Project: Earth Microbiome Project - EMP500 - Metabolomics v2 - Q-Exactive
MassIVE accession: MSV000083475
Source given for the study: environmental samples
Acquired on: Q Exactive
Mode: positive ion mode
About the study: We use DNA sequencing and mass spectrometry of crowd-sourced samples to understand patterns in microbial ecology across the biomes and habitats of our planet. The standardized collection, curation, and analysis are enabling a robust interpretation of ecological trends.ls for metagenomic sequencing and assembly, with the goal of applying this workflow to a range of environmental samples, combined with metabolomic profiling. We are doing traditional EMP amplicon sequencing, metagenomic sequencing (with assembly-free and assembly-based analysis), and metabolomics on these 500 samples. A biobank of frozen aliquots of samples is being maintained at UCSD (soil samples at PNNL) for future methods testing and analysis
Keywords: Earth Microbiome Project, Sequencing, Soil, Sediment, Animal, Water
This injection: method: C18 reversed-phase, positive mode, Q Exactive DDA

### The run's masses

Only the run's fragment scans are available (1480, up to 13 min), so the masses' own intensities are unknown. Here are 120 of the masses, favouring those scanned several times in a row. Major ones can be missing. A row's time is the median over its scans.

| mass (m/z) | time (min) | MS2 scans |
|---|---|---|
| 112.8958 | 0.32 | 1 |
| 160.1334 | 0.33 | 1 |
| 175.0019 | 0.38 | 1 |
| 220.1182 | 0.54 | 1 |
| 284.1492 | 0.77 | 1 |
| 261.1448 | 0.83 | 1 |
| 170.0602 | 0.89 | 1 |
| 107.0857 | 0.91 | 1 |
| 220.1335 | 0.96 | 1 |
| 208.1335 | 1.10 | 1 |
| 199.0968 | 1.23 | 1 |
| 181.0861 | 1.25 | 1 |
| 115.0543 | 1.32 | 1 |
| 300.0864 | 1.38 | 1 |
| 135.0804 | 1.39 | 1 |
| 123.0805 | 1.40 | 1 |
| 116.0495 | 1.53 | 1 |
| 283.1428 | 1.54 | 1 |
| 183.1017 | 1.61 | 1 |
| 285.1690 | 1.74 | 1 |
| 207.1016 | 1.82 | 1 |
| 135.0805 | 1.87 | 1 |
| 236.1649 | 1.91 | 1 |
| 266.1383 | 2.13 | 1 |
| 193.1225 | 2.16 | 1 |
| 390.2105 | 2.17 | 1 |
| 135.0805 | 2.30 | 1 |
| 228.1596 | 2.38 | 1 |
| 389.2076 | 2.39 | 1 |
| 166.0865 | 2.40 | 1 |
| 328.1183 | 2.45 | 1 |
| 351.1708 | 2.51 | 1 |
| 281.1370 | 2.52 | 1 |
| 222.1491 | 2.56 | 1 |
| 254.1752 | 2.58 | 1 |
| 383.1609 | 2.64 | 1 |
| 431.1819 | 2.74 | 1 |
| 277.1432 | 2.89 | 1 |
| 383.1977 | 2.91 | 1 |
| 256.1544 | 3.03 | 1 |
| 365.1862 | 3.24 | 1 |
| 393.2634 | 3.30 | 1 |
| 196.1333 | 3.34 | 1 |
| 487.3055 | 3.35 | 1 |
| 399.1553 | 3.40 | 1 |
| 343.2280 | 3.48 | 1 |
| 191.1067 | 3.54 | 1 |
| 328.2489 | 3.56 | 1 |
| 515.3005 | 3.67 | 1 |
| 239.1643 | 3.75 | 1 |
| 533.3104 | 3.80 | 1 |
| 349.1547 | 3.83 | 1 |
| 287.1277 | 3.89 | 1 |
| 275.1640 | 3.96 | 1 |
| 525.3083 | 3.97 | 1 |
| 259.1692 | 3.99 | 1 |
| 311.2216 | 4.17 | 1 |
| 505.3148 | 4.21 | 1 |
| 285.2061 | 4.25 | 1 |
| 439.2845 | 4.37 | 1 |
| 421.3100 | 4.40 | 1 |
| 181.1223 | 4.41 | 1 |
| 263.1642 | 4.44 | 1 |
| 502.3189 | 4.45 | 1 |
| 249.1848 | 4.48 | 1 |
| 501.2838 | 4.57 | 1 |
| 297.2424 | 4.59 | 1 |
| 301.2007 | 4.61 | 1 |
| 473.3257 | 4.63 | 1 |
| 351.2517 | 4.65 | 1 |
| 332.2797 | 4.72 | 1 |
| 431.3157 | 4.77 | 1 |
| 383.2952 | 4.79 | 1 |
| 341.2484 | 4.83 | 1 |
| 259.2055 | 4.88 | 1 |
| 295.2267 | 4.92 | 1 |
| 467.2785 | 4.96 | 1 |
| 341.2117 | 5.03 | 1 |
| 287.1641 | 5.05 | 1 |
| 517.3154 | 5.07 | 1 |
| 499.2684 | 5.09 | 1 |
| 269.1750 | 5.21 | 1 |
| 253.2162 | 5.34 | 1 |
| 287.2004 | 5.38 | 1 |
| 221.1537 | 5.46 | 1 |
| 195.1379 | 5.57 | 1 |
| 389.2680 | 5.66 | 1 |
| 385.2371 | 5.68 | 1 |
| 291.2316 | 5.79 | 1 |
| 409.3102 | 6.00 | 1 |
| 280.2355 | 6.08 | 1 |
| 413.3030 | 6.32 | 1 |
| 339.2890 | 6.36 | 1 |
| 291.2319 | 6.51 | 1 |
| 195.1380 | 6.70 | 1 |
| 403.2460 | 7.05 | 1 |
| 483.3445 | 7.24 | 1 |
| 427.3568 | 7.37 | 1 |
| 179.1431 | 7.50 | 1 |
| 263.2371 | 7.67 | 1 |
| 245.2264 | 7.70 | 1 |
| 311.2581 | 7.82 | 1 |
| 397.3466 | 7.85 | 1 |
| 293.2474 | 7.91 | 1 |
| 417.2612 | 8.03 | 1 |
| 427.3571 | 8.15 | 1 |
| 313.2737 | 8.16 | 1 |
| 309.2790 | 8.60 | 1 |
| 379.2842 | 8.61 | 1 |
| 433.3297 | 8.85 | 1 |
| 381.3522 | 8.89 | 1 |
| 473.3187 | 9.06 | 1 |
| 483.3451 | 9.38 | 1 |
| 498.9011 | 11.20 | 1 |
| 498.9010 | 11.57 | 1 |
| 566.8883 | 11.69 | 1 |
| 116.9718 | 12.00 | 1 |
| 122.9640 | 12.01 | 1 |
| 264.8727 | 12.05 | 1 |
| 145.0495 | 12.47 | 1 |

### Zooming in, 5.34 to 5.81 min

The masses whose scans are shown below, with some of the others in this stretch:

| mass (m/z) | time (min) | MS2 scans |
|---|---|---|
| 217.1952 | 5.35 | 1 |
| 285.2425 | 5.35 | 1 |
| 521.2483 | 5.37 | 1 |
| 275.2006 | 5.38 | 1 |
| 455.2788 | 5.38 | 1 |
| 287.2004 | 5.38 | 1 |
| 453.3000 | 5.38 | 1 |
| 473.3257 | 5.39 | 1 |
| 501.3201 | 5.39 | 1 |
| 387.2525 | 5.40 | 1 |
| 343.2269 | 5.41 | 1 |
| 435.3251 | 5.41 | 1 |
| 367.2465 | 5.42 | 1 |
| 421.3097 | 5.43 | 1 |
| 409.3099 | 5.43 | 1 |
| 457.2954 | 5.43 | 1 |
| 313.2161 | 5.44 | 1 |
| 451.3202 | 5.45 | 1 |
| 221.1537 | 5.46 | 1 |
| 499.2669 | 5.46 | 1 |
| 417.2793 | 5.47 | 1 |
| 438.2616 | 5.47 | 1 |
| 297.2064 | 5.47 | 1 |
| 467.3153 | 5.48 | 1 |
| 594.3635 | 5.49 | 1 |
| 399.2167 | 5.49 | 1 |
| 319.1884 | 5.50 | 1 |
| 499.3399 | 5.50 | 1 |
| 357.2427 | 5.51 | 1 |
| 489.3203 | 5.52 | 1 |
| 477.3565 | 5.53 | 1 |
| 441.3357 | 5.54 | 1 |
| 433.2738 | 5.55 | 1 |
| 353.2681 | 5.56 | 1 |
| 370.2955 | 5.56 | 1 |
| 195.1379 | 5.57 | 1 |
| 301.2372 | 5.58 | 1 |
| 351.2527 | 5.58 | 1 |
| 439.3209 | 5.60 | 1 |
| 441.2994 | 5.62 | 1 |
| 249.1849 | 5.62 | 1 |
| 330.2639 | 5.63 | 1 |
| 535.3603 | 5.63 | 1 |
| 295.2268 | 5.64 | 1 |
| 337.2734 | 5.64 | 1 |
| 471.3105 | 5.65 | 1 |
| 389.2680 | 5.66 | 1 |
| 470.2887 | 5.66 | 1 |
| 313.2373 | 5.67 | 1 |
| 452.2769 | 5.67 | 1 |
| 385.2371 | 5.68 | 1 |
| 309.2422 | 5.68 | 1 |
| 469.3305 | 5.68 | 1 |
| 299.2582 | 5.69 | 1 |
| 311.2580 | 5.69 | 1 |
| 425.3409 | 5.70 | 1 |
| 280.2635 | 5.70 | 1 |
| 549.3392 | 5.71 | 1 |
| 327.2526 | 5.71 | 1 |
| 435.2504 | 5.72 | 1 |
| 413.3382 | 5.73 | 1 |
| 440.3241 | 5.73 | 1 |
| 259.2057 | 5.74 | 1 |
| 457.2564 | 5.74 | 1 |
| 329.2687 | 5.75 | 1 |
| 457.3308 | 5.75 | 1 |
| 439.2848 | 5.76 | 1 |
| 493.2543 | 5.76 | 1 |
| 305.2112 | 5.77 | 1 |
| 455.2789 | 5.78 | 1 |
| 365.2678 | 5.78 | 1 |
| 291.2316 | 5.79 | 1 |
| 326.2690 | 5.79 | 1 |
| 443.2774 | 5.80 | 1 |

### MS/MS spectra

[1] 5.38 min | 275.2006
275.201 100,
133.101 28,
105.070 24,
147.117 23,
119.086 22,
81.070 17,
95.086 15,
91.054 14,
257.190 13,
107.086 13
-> Composition C18H27O2+; not identified further. (p = 1.00). Class: Fatty Acyls.
Annotated peaks:
- 81.070: C6H9+
- 91.054: C7H7+
- 95.086: C7H11+
- 105.070: C8H9+
- 107.086: C8H11+
- 119.086: C9H11+
- 257.190: C18H25O+
- 275.201: C18H27O2+ (precursor)

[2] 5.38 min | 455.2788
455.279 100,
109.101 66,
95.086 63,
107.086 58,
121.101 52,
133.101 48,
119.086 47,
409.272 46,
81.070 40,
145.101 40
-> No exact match. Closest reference: 5-[5-(acetyloxymethyl)-1,2,4a-trimethyl-7-oxo-3,4,8,8a-tetrahydro-2H-naphthalen-1-yl]-3-methylpentanoic acid, CC(=O)OCC1=CC(=O)CC2C1(C)CCC(C)C2(C)CCC(C)CC(=O)O ([M+H]+ 379.2479), shifted by +76.0313 (+C6H4). 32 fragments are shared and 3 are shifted. So [M+H]+ of C28H38O5. The link is tentative.
Annotated peaks:
- 81.070: C6H9+
- 95.086: C7H11+
- 107.086: C8H11+
- 109.101: C8H13+
- 119.086: C9H11+
- 455.279: C28H39O5+ (precursor)

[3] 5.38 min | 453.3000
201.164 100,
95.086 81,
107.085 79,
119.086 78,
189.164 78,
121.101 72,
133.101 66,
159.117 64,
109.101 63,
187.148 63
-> Best ion formula, uncertain: C29H41O4+. (p = 0.54).
Annotated peaks:
- 95.086: C7H11+
- 107.085: C8H11+
- 109.101: C8H13+
- 119.086: C9H11+
- 187.148: C14H19+
- 189.164: C14H21+
- 201.164: C15H21+

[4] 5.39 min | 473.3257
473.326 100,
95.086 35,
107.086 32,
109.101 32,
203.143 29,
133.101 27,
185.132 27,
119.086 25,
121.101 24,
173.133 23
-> Composition C29H45O5+; not identified further. (p = 0.99).
Annotated peaks:
- 95.086: C7H11+
- 107.086: C8H11+
- 109.101: C8H13+
- 119.086: C9H11+
- 185.132: C14H17+
- 203.143: C14H19O+
- 473.326: C29H45O5+ (precursor)

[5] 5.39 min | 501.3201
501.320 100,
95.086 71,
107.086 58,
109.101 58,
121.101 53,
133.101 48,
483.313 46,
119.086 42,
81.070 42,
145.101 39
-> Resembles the [M+H]+ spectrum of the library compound (CC1(C(=O)O)CCC2(C)CCC3(C)C(=C2C1)CC(=O)C1C2(C)CCC(=O)C(C)(C)C2CCC13C, m/z 469.3312); the precursor differs by +O2. (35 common, 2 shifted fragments) So [M+H]+ of C30H44O6. Suggests two more oxygens. The link is tentative.
Annotated peaks:
- 81.070: C6H9+
- 95.086: C7H11+
- 107.086: C8H11+
- 109.101: C8H13+
- 119.086: C9H11+
- 501.320: C30H45O6+ (precursor)

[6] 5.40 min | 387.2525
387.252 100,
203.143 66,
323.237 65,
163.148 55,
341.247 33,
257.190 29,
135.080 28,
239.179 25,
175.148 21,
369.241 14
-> Composition C24H35O4+; not identified further. (p = 0.91).
Annotated peaks:
- 163.148: C12H19+
- 175.148: C13H19+
- 203.143: C14H19O+
- 239.179: C18H23+
- 257.190: C18H25O+
- 323.237: C23H31O+
- 341.247: C23H33O2+
- 387.252: C24H35O4+ (precursor)

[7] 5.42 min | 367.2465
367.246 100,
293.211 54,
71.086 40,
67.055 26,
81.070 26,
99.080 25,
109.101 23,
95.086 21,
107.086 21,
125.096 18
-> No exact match. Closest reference: FA 18:2;O3 ([M+H-H2O]+ 311.2217), shifted by +56.0262 (+C3H4O). 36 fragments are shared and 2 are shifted. That gives C21H35O5+. The formula is firmer than the structure.
Annotated peaks:
- 67.055: C5H7+
- 81.070: C6H9+
- 95.086: C7H11+
- 107.086: C8H11+
- 109.101: C8H13+
- 125.096: C8H13O+
- 293.211: C18H29O3+
- 367.246: C21H35O5+ (precursor)

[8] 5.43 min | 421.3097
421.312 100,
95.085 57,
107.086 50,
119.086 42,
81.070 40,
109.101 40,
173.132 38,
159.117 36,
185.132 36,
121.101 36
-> Composition C29H41O2+; not identified further. (p = 1.00).
Annotated peaks:
- 81.070: C6H9+
- 95.085: C7H11+
- 107.086: C8H11+
- 109.101: C8H13+
- 119.086: C9H11+
- 185.132: C14H17+
- 421.312: C29H41O2+ (precursor)

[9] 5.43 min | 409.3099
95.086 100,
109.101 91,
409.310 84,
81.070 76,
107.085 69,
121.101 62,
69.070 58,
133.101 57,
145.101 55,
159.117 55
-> Composition C28H41O2+; not identified further. (p = 1.00).
Annotated peaks:
- 69.070: C5H9+
- 81.070: C6H9+
- 95.086: C7H11+
- 107.085: C8H11+
- 109.101: C8H13+
- 409.310: C28H41O2+ (precursor)

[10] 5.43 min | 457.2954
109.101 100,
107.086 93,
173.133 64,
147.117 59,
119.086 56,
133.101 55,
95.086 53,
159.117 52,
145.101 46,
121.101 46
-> Composition C28H41O5+; not identified further. (p = 0.99).
Annotated peaks:
- 95.086: C7H11+
- 107.086: C8H11+
- 109.101: C8H13+
- 119.086: C9H11+

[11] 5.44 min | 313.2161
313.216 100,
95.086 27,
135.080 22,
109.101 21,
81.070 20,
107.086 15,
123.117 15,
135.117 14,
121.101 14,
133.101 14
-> Composition C21H29O2+; not identified further. (p = 1.00).
Annotated peaks:
- 81.070: C6H9+
- 95.086: C7H11+
- 107.086: C8H11+
- 109.101: C8H13+
- 313.216: C21H29O2+ (precursor)
Structure candidates for C21H28O2 [M+H]+, most likely first:
- C=CCC1(O)CCC2C3CCC4=C(CCC(=O)C4)C3=CCC21C (0.11)
- dydrogesterone, CC(=O)C1CCC2C3C=CC4=CC(=O)CCC4(C)C3CCC12C (0.04)
- none of these (0.85)

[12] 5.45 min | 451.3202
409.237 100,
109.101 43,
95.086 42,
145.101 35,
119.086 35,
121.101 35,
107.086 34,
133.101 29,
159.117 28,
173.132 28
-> Best ion formula, uncertain: C30H43O3+. (p = 0.78).
Annotated peaks:
- 95.086: C7H11+
- 107.086: C8H11+
- 109.101: C8H13+
- 119.086: C9H11+

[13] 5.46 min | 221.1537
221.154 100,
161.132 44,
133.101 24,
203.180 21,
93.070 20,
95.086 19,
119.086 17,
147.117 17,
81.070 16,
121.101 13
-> Composition C14H21O2+; not identified further. (p = 1.00).
Annotated peaks:
- 81.070: C6H9+
- 93.070: C7H9+
- 95.086: C7H11+
- 119.086: C9H11+
- 221.154: C14H21O2+ (precursor)

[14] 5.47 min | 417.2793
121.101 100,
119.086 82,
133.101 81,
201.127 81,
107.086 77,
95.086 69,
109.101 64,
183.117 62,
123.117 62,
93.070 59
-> Best ion formula, uncertain: C29H37O2+. (p = 0.77).
Annotated peaks:
- 93.070: C7H9+
- 95.086: C7H11+
- 107.086: C8H11+
- 109.101: C8H13+
- 119.086: C9H11+
- 183.117: C14H15+
- 201.127: C14H17O+

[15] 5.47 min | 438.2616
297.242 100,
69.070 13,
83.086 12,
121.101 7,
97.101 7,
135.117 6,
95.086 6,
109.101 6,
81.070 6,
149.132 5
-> Level 3: LPE 15:1 | C20H40NO7P | [M+H]+. Double-bond position and branching are not determined.
Annotated peaks:
- 69.070: C5H9+
- 81.070: C6H9+
- 83.086: C6H11+
- 95.086: C7H11+
- 97.101: C7H13+
- 109.101: C8H13+
- 149.132: C11H17+
- 297.242: C18H33O3+

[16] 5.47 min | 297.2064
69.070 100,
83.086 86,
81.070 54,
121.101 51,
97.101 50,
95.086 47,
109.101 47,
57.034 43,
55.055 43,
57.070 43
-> Composition C17H29O4+; not identified further. (p = 0.91).
Annotated peaks:
- 55.055: C4H7+
- 57.034: C3H5O+
- 57.070: C4H9+
- 69.070: C5H9+
- 81.070: C6H9+
- 83.086: C6H11+
- 95.086: C7H11+
- 97.101: C7H13+
- 109.101: C8H13+

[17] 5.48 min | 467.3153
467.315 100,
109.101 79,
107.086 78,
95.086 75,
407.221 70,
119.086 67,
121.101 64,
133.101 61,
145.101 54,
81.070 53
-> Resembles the [M+H-H2O]+ spectrum of enoxolone (CC1(C(=O)O)CCC2(C)CCC3(C)C(=CC(=O)C4C5(C)CCC(O)C(C)(C)C5CCC43C)C2C1, m/z 453.3363); the precursor differs by +O -H2. 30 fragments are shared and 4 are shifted. Ion formula C30H43O4+. Treat the relationship as a lead only.
Annotated peaks:
- 81.070: C6H9+
- 95.086: C7H11+
- 107.086: C8H11+
- 109.101: C8H13+
- 119.086: C9H11+
- 467.315: C30H43O4+ (precursor)

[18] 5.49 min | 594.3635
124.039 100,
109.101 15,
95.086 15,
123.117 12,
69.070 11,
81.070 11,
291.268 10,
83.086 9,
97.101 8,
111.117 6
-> Best ion formula, uncertain: C32H52NO9+. (p = 0.51).
Annotated peaks:
- 69.070: C5H9+
- 81.070: C6H9+
- 83.086: C6H11+
- 95.086: C7H11+
- 97.101: C7H13+
- 109.101: C8H13+
- 111.117: C8H15+
- 124.039: C6H6NO2+
- 291.268: C20H35O+

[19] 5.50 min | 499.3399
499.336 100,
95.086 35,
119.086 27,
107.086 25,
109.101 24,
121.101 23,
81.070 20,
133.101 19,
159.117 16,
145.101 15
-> Level 3: related to the [M+H-H2O]+ ion of alisol A 24-acetate, CC(=O)OC(C(O)CC(C)C1=C2CC(O)C3C4(C)CCC(=O)C(C)(C)C4CCC3(C)C2(C)CC1)C(C)(C)O, with -CH4 (-16.0313 Da). (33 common, 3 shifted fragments) Ion formula C31H47O5+. The scaffold is a hypothesis.
Annotated peaks:
- 81.070: C6H9+
- 95.086: C7H11+
- 107.086: C8H11+
- 109.101: C8H13+
- 119.086: C9H11+
- 499.336: C31H47O5+ (precursor)

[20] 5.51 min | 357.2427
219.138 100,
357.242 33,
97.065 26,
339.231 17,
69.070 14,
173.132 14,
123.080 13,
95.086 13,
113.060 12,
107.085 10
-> Composition C23H33O3+; not identified further. (p = 0.97).
Annotated peaks:
- 69.070: C5H9+
- 95.086: C7H11+
- 97.065: C6H9O+
- 107.085: C8H11+
- 113.060: C6H9O2+
- 219.138: C14H19O2+
- 339.231: C23H31O2+
- 357.242: C23H33O3+ (precursor)

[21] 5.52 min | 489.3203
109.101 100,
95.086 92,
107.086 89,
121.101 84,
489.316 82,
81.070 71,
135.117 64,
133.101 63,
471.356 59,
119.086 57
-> Formula candidates: C29H45O6+ 0.53. Assuming C29H45O6+: fragments: 119.086 C9H11+, 109.101 C8H13+, 107.086 C8H11+, 95.086 C7H11+, 81.070 C6H9+. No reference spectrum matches.

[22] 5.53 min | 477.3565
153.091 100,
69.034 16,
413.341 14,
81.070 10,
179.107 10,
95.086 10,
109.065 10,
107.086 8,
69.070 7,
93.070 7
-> Composition C29H49O5+; not identified further. (p = 0.92).
Annotated peaks:
- 69.034: C4H5O+
- 69.070: C5H9+
- 81.070: C6H9+
- 93.070: C7H9+
- 95.086: C7H11+
- 107.086: C8H11+
- 109.065: C7H9O+
- 153.091: C9H13O2+
- 179.107: C11H15O2+
- 413.341: C28H45O2+

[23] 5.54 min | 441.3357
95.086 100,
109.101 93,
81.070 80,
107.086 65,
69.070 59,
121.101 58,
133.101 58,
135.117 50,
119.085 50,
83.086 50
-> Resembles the [M+H-H2O]+ spectrum of enoxolone (CC1(C(=O)O)CCC2(C)CCC3(C)C(=CC(=O)C4C5(C)CCC(O)C(C)(C)C5CCC43C)C2C1, m/z 453.3363); the precursor differs by -C. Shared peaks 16, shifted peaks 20. Ion formula C29H45O3+. The link is tentative.
Annotated peaks:
- 69.070: C5H9+
- 81.070: C6H9+
- 83.086: C6H11+
- 95.086: C7H11+
- 107.086: C8H11+
- 109.101: C8H13+
- 119.085: C9H11+

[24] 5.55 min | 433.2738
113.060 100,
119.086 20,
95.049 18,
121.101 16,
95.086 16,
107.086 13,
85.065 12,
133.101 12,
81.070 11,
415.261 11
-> Best ion formula, uncertain: C29H37O3+. (p = 0.69).
Annotated peaks:
- 81.070: C6H9+
- 85.065: C5H9O+
- 95.049: C6H7O+
- 95.086: C7H11+
- 107.086: C8H11+
- 113.060: C6H9O2+
- 119.086: C9H11+

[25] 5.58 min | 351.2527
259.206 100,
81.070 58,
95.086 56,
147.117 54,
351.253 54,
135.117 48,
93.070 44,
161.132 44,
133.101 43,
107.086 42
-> Tentatively the lipid MG 18:4 (C21H34O4, [M+H]+). (p = 0.69).
Annotated peaks:
- 81.070: C6H9+
- 93.070: C7H9+
- 95.086: C7H11+
- 107.086: C8H11+
- 259.206: C18H27O+
- 351.253: C21H35O4+ (precursor)

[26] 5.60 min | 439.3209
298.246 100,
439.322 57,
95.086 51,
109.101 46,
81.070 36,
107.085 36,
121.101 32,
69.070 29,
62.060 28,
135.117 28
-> Best ion formula, uncertain: C29H43O3+. (p = 0.57).
Annotated peaks:
- 69.070: C5H9+
- 81.070: C6H9+
- 95.086: C7H11+
- 107.085: C8H11+
- 109.101: C8H13+
- 439.322: C29H43O3+ (precursor)

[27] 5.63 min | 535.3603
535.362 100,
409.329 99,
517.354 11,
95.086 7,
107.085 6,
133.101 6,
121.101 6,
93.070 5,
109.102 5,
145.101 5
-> Low-mass fragments fit 109.102 C8H13+, 107.085 C8H11+, 95.086 C7H11+, 93.070 C7H9+. Formula candidates: C29H52NaO7+ 0.25. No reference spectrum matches.

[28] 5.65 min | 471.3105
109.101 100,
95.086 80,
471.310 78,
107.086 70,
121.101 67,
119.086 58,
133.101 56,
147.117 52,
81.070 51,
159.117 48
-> Best ion formula, uncertain: C27H44NaO5+. Another ion of the same compound would help confirm this. (p = 0.62).
Annotated peaks:
- 81.070: C6H9+
- 95.086: C7H11+
- 107.086: C8H11+
- 109.101: C8H13+
- 119.086: C9H11+
- 471.310: C27H44NaO5+ (precursor)

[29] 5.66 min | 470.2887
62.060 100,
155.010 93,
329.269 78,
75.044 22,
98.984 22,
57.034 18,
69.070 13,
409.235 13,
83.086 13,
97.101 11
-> Tentatively the lipid LPE 16:0;O (C21H44NO8P, [M+H]+). (p = 0.65).
Annotated peaks:
- 57.034: C3H5O+
- 62.060: C2H8NO+
- 69.070: C5H9+
- 75.044: C3H7O2+
- 83.086: C6H11+
- 97.101: C7H13+
- 98.984: H4O4P+
- 155.010: C3H8O5P+
- 329.269: C19H37O4+
- 409.235: C19H38O7P+

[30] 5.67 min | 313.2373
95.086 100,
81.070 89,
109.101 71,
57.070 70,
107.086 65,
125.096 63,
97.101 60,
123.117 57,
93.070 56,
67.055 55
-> Composition C18H33O4+; not identified further. (p = 1.00).
Annotated peaks:
- 57.070: C4H9+
- 67.055: C5H7+
- 81.070: C6H9+
- 93.070: C7H9+
- 95.086: C7H11+
- 97.101: C7H13+
- 107.086: C8H11+
- 109.101: C8H13+
- 125.096: C8H13O+

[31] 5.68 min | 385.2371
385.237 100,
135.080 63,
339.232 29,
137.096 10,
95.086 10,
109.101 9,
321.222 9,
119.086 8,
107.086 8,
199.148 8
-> Composition C24H33O4+; not identified further. (p = 1.00).
Annotated peaks:
- 95.086: C7H11+
- 107.086: C8H11+
- 109.101: C8H13+
- 119.086: C9H11+
- 137.096: C9H13O+
- 199.148: C15H19+
- 321.222: C23H29O+
- 339.232: C23H31O2+
- 385.237: C24H33O4+ (precursor)

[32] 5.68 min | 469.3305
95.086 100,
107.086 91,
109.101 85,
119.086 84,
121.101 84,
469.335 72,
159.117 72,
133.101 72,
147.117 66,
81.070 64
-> C30H44O4, [M+H]+: CC1(C(=O)O)CCC2(C)CCC3(C)C(=C2C1)CC(=O)C1C2(C)CCC(=O)C(C)(C)C2CCC13C or an isomer (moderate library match).
Annotated peaks:
- 81.070: C6H9+
- 95.086: C7H11+
- 107.086: C8H11+
- 109.101: C8H13+
- 119.086: C9H11+
- 469.335: C30H45O4+ (precursor)

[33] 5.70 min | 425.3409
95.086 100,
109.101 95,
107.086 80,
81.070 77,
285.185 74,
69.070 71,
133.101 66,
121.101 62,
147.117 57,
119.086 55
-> Formula candidates: C29H45O2+ 0.83. Assuming C29H45O2+: peaks explained: 285.185 C19H25O2+, 119.086 C9H11+, 109.101 C8H13+, 107.086 C8H11+, 95.086 C7H11+, 81.070 C6H9+, 69.070 C5H9+. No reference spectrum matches.

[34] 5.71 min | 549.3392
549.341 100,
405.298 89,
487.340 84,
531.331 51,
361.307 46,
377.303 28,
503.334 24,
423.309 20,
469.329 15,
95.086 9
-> Likely formula C29H50O8 ([M+Na]+, ion C29H50NaO8+). (p = 0.98).
Annotated peaks:
- 95.086: C7H11+
- 361.307: C22H42NaO2+
- 377.303: C22H42NaO3+
- 405.298: C23H42NaO4+
- 423.309: C23H44NaO5+
- 469.329: C28H46NaO4+
- 487.340: C28H48NaO5+
- 503.334: C28H48NaO6+
- 531.331: C29H48NaO7+
- 549.341: C29H50NaO8+ (precursor)

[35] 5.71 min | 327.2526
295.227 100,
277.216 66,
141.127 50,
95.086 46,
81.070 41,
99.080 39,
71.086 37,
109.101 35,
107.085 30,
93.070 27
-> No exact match. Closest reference: FA 18:1;O methyl ester ([M+H-H2O]+ 295.2632), shifted by +31.9898 (+O2). 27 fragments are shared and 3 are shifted. That gives C19H35O4+. The scaffold is a hypothesis.
Annotated peaks:
- 71.086: C5H11+
- 81.070: C6H9+
- 93.070: C7H9+
- 95.086: C7H11+
- 107.085: C8H11+
- 109.101: C8H13+
- 277.216: C18H29O2+
- 295.227: C18H31O3+

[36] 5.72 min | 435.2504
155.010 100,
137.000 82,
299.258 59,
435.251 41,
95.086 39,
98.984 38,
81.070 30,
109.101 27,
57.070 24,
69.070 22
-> Tentatively the lipid LPG 15:0 (C21H43O9P, [M+H-2H2O]+). (p = 0.62).
Annotated peaks:
- 57.070: C4H9+
- 69.070: C5H9+
- 81.070: C6H9+
- 95.086: C7H11+
- 98.984: H4O4P+
- 109.101: C8H13+
- 137.000: C3H6O4P+
- 155.010: C3H8O5P+
- 299.258: C18H35O3+
- 435.251: C21H40O7P+ (precursor)

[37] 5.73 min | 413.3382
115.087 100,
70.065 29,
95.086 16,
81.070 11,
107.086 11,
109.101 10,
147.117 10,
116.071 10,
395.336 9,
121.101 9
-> Likely formula C23H44N2O4 ([M+H]+, ion C23H45N2O4+). (p = 0.95). Class: Carboxylic acids and derivatives.
Annotated peaks:
- 70.065: C4H8N+
- 81.070: C6H9+
- 95.086: C7H11+
- 107.086: C8H11+
- 109.101: C8H13+
- 115.087: C5H11N2O+
- 116.071: C5H10NO2+

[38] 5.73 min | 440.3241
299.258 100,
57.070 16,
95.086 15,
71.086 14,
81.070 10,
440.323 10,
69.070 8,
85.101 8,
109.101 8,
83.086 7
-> Best ion formula, uncertain: C29H43O3+. What was isolated is the M+1 isotope of that ion. (p = 0.68)

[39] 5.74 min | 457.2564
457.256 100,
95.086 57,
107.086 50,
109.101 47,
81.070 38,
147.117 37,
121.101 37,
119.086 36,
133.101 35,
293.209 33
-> Composition C27H37O6+; not identified further. (p = 0.98).
Annotated peaks:
- 81.070: C6H9+
- 95.086: C7H11+
- 107.086: C8H11+
- 109.101: C8H13+
- 119.086: C9H11+
- 457.256: C27H37O6+ (precursor)

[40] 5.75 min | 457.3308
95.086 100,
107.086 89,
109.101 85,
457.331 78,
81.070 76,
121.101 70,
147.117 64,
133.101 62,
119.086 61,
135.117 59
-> Composition C29H45O4+; not identified further. This scan alone may not settle the call. (p = 0.98).
Annotated peaks:
- 81.070: C6H9+
- 95.086: C7H11+
- 107.086: C8H11+
- 109.101: C8H13+
- 119.086: C9H11+
- 457.331: C29H45O4+ (precursor)

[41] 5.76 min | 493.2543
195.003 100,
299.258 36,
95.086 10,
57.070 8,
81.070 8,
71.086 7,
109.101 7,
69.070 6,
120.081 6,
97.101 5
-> Probably LPG 15:0, C21H43O9P, as [M+Na]+. (p = 0.90).
Annotated peaks:
- 57.070: C4H9+
- 69.070: C5H9+
- 71.086: C5H11+
- 81.070: C6H9+
- 95.086: C7H11+
- 97.101: C7H13+
- 109.101: C8H13+
- 195.003: C3H9NaO6P+
- 299.258: C18H35O3+

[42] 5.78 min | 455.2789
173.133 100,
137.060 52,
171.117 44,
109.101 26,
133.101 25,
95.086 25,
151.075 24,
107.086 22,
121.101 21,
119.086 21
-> Best ion formula, uncertain: C28H39O5+. (p = 0.69).
Annotated peaks:
- 95.086: C7H11+
- 107.086: C8H11+
- 109.101: C8H13+
- 119.086: C9H11+
- 137.060: C8H9O2+
- 151.075: C9H11O2+
- 171.117: C13H15+

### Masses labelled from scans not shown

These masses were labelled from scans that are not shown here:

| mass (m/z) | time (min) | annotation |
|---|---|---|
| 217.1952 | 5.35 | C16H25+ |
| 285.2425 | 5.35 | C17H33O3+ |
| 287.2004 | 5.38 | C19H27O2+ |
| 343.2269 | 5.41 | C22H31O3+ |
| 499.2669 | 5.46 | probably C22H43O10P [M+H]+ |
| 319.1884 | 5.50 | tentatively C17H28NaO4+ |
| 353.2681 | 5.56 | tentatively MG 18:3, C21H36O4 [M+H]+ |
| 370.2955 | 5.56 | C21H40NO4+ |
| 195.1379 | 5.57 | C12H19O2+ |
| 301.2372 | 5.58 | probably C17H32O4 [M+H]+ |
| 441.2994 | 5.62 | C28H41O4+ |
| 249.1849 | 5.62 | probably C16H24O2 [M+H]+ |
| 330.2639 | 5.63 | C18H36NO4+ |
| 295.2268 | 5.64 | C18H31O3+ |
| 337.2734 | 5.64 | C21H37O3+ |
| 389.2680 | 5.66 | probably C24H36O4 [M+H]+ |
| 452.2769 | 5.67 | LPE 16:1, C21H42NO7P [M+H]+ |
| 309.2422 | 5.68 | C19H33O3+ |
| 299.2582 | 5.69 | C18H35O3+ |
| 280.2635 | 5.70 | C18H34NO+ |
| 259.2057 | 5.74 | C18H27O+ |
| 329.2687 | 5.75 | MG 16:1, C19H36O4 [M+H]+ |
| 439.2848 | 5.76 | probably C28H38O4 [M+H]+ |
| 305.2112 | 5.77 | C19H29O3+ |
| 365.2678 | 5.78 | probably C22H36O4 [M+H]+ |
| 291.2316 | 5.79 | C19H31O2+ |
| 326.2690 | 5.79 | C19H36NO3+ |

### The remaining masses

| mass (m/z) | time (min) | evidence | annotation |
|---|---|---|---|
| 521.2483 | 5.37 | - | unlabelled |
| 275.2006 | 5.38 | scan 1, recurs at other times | C18H27O2+ (perhaps background, or a peak's tail) |
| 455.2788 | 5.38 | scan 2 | probably C28H38O5 [M+H]+ |
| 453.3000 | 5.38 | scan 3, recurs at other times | tentatively C29H41O4+ (perhaps background, or a peak's tail) |
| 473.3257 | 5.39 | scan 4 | C29H45O5+ |
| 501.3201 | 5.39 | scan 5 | probably C30H44O6 [M+H]+ |
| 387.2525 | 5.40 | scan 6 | C24H35O4+ |
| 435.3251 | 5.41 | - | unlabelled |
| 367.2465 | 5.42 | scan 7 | C21H35O5+ |
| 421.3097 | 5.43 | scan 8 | C29H41O2+ |
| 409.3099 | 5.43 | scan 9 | C28H41O2+ |
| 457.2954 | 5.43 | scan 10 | C28H41O5+ |
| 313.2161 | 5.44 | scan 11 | C21H29O2+ |
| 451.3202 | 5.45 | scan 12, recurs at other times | tentatively C30H43O3+ (perhaps background, or a peak's tail) |
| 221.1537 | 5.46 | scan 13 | C14H21O2+ |
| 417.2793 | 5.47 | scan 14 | tentatively C29H37O2+ |
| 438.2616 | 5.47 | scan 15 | LPE 15:1, C20H40NO7P [M+H]+ |
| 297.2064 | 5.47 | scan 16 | C17H29O4+ |
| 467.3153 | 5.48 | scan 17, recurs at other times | C30H43O4+ (perhaps background, or a peak's tail) |
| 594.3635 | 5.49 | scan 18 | tentatively C32H52NO9+ |
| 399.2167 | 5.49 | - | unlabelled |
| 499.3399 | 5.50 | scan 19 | C31H47O5+ |
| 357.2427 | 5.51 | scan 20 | C23H33O3+ |
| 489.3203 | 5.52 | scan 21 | unlabelled |
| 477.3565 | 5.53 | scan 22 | C29H49O5+ |
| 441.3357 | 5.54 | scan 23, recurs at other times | C29H45O3+ (perhaps background, or a peak's tail) |
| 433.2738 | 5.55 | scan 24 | tentatively C29H37O3+ |
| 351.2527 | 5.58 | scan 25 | tentatively MG 18:4, C21H34O4 [M+H]+ |
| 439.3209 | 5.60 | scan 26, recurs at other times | tentatively C29H43O3+ (perhaps background, or a peak's tail) |
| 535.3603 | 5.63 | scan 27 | unlabelled |
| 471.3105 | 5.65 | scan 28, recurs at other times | tentatively C27H44NaO5+ (perhaps background, or a peak's tail) |
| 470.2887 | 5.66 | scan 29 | tentatively LPE 16:0;O, C21H44NO8P [M+H]+ |
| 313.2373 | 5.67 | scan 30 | C18H33O4+ |
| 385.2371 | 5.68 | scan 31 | C24H33O4+ |
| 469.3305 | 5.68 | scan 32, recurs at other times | tentatively CC1(C(=O)O)CCC2(C)CCC3(C)C(=C2C1)CC(=O)C1C2(C)CCC(=O)C(C)(C)C2CCC13C or an isomer, C30H44O4 [M+H]+ (perhaps background, or a peak's tail) |
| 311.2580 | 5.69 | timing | probably [M+H-H2O]+ of the molecule that gives 329.2687 (MG 16:1) |
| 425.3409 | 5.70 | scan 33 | unlabelled |
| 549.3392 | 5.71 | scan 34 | probably C29H50O8 [M+Na]+ |
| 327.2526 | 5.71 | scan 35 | C19H35O4+ |
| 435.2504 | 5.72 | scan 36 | tentatively LPG 15:0, C21H43O9P [M+H-2H2O]+ |
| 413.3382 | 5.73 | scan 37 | probably C23H44N2O4 [M+H]+ |
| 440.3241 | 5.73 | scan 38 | perhaps an isotope peak of C29H43O3+ |
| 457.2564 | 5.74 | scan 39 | C27H37O6+ |
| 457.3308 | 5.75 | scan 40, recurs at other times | probably C29H45O4+ (perhaps background, or a peak's tail) |
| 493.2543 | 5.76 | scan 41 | likely LPG 15:0, C21H43O9P [M+Na]+ |
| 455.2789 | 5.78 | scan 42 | tentatively C28H39O5+ |
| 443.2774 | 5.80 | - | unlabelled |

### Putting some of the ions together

- At 5.75 min, 2 masses probably come from one molecule, MG 16:1 (C19H36O4): 329.2687 [M+H]+ and 311.2580 [M+H-H2O]+.